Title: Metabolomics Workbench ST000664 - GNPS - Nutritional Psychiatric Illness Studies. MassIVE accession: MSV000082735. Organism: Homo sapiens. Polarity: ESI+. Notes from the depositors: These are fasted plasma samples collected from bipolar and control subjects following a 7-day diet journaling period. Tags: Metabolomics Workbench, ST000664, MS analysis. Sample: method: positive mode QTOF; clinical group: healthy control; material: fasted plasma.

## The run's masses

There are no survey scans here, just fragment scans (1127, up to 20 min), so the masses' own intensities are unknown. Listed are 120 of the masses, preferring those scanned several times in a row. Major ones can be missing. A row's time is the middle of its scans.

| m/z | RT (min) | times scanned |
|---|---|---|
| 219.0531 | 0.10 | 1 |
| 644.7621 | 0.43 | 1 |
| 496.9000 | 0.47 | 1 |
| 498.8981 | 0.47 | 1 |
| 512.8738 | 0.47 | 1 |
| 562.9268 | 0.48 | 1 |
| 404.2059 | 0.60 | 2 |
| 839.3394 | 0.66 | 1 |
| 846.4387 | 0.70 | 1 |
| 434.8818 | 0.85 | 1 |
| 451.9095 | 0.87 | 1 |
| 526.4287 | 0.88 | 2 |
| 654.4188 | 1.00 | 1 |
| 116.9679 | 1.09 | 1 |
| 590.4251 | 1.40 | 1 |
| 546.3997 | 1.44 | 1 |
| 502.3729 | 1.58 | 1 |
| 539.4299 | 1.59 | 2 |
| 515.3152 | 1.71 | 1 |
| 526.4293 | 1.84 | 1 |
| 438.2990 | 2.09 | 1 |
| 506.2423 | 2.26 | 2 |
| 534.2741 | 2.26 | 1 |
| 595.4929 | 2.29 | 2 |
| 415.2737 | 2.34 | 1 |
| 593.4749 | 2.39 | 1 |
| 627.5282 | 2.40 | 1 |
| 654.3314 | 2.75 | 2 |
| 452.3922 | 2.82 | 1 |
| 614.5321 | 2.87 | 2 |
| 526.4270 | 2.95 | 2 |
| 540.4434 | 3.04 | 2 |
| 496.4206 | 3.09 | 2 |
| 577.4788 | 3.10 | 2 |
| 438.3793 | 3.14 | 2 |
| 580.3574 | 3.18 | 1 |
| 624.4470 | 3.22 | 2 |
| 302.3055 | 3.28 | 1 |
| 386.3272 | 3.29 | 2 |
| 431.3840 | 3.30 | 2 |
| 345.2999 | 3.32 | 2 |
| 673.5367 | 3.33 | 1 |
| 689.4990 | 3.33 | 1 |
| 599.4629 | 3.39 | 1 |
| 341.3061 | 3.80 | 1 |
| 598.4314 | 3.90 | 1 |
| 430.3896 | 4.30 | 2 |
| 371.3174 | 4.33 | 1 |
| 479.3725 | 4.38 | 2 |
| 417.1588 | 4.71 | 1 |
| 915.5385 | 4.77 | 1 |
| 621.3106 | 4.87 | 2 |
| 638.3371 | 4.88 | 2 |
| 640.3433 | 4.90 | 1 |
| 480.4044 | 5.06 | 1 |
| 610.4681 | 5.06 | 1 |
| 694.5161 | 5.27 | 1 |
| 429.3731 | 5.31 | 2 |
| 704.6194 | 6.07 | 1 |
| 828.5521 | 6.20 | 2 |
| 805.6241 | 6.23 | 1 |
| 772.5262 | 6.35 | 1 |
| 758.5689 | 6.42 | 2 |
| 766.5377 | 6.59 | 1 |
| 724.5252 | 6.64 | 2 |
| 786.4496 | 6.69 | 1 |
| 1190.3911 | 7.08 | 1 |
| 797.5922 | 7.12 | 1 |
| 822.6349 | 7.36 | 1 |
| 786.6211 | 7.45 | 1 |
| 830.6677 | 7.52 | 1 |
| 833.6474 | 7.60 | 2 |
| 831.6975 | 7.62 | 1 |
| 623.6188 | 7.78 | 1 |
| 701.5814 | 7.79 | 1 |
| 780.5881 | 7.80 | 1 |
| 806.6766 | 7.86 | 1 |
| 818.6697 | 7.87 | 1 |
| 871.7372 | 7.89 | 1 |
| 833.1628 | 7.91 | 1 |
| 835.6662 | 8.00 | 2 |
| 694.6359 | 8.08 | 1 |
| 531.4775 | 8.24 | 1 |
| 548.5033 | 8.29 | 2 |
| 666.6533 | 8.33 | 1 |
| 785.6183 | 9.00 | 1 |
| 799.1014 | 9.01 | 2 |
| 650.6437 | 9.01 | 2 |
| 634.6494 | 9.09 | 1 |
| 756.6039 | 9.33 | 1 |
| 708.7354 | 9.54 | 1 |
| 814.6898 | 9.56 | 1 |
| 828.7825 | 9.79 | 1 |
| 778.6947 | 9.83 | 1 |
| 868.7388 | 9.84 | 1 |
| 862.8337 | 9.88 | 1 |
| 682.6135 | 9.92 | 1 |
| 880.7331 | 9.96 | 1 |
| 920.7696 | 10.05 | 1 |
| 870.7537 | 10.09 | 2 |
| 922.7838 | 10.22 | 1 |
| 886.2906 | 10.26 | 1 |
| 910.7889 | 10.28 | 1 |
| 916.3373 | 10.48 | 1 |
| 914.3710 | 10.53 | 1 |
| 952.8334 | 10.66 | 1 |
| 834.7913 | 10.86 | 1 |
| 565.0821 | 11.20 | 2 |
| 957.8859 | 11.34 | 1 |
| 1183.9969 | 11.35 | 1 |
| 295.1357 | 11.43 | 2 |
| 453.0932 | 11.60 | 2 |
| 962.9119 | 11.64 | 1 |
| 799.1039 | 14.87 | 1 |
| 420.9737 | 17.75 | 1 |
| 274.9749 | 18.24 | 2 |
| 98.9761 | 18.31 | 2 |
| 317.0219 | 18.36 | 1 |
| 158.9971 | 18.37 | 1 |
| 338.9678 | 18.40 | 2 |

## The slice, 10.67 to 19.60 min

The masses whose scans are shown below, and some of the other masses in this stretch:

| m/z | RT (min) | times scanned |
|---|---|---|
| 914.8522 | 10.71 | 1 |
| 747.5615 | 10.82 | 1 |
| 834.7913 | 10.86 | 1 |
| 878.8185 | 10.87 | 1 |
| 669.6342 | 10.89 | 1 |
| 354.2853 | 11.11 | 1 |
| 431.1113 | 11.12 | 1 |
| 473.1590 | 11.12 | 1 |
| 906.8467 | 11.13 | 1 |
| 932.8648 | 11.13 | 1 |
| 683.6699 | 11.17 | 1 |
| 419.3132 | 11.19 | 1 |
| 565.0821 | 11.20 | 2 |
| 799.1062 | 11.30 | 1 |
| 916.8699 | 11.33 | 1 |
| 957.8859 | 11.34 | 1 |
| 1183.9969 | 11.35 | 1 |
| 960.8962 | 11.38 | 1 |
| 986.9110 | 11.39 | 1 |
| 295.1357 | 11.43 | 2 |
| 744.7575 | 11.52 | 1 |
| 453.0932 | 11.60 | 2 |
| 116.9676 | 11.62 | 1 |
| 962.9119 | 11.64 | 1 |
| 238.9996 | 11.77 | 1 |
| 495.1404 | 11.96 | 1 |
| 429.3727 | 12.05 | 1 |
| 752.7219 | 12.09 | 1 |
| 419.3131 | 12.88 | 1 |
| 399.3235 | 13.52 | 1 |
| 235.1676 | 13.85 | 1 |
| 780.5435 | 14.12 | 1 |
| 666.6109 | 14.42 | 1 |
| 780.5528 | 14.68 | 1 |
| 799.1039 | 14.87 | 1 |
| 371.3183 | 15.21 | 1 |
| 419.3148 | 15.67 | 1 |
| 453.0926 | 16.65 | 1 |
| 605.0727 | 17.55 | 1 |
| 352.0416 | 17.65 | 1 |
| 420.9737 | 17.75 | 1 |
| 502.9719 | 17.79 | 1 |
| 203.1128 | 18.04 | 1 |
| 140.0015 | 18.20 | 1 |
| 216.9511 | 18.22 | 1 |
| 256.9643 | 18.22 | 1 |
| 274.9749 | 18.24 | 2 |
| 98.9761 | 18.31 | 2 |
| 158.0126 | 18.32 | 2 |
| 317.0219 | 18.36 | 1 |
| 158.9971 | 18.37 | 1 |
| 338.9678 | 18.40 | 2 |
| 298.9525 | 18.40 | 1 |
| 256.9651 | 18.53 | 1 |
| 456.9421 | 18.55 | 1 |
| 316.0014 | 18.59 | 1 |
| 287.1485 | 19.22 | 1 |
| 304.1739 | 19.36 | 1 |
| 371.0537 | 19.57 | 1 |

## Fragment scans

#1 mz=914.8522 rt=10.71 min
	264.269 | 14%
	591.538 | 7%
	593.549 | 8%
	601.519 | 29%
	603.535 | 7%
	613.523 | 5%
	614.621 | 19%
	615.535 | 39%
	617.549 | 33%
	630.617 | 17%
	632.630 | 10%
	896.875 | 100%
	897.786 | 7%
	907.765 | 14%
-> Best ion formula, uncertain: C59H112NO5+. Another ion of the same compound would help confirm this.
Peak formulas, by exact mass: 264.269 C18H34N+ | 591.538 C38H71O4+ | 593.549 C38H73O4+ | 601.519 C39H69O4+ | 603.535 C39H71O4+ | 614.621 C42H80NO+ | 615.535 C40H71O4+ | 617.549 C40H73O4+ | 630.617 C42H80NO2+

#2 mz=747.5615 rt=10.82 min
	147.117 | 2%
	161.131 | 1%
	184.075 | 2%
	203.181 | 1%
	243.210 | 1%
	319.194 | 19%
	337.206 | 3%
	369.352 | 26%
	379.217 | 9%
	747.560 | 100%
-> Ranked ion formulas (unconfirmed): C40H80N2O8P+, score 0.12. Fragments with one fitting formula: 147.117 C11H15+.

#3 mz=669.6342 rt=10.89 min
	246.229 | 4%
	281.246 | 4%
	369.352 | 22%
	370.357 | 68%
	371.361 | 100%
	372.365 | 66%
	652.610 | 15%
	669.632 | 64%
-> Ranked ion formulas (unconfirmed): C44H81N2O2+, score 0.36. Precursor loses NH3 to 652.610.

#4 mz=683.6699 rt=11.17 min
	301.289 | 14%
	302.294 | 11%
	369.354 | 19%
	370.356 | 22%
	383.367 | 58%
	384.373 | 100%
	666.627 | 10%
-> Ranked ion formulas (unconfirmed): C47H87O2+, score 0.80. The first would be C47H86O2 as [M+H]+. Under C47H87O2+: fragments: 383.367 C28H47+, 369.354 C27H45+, 301.289 C22H37+.

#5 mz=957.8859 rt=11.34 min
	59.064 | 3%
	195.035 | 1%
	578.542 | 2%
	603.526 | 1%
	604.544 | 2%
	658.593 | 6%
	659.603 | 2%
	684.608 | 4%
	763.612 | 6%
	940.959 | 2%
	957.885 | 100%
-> Ion C62H117O6+, likely [M+H]+ of C62H116O6; structure open.
Peak formulas, by exact mass: 659.603 C43H79O4+ | 957.885 precursor

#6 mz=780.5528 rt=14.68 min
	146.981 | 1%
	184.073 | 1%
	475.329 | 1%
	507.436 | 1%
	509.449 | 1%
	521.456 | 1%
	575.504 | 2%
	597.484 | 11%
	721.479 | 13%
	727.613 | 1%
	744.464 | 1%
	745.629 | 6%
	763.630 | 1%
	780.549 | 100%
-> Best ion formula, uncertain: C42H80NNaO8P+. The call may need more than this one scan.
Peak formulas, by exact mass: 146.981 C2H5NaO4P+ | 721.479 C39H71NaO8P+ | 780.549 precursor

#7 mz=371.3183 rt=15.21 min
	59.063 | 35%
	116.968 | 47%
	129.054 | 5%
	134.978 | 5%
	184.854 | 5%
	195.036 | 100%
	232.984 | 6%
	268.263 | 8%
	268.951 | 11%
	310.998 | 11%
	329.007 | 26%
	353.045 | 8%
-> Best ion formula, uncertain: C22H43O4+. The call may need more than this one scan. Much of the strong signal is not assigned to this ion.

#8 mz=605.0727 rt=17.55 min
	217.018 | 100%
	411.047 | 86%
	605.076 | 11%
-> Ranked ion formulas (unconfirmed): C26H21O17+, score 0.48; C21H21N2O19+, score 0.10.

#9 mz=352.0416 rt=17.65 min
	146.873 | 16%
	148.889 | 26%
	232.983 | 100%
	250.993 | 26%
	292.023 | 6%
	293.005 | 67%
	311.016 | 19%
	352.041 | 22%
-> Ranked ion formulas (unconfirmed): C14H14N3O4S2+, score 0.46.

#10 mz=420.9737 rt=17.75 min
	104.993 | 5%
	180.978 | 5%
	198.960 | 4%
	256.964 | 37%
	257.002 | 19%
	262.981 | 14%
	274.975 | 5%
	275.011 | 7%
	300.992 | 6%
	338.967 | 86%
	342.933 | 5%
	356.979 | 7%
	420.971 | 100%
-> Likely inorganic or metal-containing ion.

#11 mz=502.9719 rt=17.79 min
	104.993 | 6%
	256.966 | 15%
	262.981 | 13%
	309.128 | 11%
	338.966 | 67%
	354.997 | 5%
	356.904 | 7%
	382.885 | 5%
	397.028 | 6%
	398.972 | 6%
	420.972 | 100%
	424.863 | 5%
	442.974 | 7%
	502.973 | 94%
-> Likely inorganic or metal-containing ion.

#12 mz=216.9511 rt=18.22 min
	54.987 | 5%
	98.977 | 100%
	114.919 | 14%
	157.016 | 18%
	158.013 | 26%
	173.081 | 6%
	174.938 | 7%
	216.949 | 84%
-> Probably not a sample metabolite as such: iron adduct ion, FeC10H6Cl+.

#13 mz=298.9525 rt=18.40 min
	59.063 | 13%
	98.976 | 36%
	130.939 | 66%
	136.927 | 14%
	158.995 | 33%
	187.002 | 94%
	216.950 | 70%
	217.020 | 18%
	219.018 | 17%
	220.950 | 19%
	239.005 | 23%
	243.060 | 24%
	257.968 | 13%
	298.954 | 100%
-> Likely inorganic or metal-containing ion. A better scan would help confirm this.

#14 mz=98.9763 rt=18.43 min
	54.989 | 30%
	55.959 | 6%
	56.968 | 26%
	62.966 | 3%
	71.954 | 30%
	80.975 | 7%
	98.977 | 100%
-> Likely inorganic or metal-containing ion.

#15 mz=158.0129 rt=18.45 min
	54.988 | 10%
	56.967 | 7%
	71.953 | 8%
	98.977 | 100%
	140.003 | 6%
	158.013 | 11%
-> Likely inorganic or metal-containing ion.

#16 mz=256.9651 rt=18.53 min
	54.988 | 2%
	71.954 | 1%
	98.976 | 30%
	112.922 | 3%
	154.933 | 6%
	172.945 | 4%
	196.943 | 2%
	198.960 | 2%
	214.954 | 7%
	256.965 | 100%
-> Likely inorganic or metal-containing ion.

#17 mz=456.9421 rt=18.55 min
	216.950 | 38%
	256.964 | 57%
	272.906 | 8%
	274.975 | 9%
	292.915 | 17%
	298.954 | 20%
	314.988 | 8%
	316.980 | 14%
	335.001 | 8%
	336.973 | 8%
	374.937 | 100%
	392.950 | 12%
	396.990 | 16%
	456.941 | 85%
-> Likely inorganic or metal-containing ion.

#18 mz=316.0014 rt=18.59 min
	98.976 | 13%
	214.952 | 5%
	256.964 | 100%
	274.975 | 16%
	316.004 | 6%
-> Likely inorganic or metal-containing ion.

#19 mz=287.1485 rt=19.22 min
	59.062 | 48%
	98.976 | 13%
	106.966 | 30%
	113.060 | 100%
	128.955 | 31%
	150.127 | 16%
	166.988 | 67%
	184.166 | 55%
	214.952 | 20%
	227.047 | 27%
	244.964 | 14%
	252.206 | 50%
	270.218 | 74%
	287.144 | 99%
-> Tentatively C=C(C)C(=O)OCCOCCOCCOC(=O)C(=C)C (C14H22O6, [M+H]+).

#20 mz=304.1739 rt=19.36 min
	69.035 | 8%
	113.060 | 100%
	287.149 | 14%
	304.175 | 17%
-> [M+NH4]+ of C14H22O6, probably C=C(C)C(=O)OCCOCCOCCOC(=O)C(=C)C. Class: Carboxylic acids and derivatives.
Peak formulas, by exact mass: 113.060 C6H9O2+ | 287.149 C14H23O6+ | 304.175 precursor
Chance of each structure for C14H22O6 [M+NH4]+: C=C(C)C(=O)OCCOCCOCCOC(=O)C(=C)C, p=79% | none of these, p=21%

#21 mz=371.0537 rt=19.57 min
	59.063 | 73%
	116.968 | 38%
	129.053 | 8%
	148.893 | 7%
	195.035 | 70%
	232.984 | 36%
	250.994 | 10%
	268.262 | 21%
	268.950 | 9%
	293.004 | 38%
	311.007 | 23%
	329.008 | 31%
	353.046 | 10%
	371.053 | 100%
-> Precursor loses H2O to 353.046, C3H6 to 329.008.

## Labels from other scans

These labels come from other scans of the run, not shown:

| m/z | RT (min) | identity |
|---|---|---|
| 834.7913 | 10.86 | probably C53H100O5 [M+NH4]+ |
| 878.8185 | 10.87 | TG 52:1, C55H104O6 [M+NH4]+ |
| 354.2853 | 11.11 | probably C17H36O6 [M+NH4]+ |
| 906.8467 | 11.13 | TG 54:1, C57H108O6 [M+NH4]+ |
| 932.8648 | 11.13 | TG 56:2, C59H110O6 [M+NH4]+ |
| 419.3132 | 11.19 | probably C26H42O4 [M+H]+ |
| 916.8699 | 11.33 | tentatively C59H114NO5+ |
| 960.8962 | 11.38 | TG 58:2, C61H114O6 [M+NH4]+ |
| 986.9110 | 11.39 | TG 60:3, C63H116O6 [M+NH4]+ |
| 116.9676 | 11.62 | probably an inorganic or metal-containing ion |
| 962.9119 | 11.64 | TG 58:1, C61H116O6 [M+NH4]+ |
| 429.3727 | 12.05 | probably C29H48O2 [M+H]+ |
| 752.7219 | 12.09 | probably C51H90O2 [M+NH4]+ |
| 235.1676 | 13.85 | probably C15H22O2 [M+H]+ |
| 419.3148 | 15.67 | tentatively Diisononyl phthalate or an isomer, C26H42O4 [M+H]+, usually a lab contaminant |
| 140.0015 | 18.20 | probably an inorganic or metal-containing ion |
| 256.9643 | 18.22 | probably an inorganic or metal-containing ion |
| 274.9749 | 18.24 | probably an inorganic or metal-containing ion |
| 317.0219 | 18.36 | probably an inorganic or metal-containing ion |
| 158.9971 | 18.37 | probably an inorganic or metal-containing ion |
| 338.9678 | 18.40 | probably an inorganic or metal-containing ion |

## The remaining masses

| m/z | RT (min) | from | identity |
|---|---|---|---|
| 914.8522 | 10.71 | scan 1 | tentatively C59H112NO5+ |
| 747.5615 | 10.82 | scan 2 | no label |
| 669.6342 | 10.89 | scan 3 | no label |
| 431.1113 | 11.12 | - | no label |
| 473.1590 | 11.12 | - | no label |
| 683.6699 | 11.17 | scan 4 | no label |
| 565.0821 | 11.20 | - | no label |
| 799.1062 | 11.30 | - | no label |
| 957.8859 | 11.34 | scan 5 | probably C62H116O6 [M+H]+ |
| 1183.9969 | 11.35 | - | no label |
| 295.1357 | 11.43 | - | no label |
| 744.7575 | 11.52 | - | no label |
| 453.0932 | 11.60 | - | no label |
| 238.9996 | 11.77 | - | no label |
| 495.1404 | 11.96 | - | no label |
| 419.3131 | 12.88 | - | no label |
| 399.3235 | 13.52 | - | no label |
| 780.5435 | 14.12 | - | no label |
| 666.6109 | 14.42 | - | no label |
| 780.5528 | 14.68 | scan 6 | tentatively C42H80NNaO8P+ |
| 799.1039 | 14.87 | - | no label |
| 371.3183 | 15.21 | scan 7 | tentatively C22H43O4+ (the spectrum may be mixed) |
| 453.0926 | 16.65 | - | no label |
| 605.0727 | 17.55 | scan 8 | no label |
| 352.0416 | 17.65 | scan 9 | no label |
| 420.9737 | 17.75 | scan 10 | probably an inorganic or metal-containing ion |
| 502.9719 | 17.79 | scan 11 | probably an inorganic or metal-containing ion |
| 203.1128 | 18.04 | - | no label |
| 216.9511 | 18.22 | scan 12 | probably an iron adduct ion |
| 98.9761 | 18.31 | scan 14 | probably an inorganic or metal-containing ion |
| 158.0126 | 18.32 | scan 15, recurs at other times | probably an inorganic or metal-containing ion (perhaps background, or a peak's tail) |
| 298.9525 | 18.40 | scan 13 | probably an inorganic or metal-containing ion |
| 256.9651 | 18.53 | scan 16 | probably an inorganic or metal-containing ion |
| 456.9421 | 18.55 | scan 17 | probably an inorganic or metal-containing ion |
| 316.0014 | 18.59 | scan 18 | probably an inorganic or metal-containing ion |
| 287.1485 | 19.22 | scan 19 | tentatively C=C(C)C(=O)OCCOCCOCCOC(=O)C(=C)C, C14H22O6 [M+H]+, usually a lab contaminant |
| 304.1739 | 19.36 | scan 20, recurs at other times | likely C=C(C)C(=O)OCCOCCOCCOC(=O)C(=C)C, C14H22O6 [M+NH4]+, usually a lab contaminant (perhaps background, or a peak's tail) |
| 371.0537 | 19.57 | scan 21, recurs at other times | no label (perhaps background, or a peak's tail) |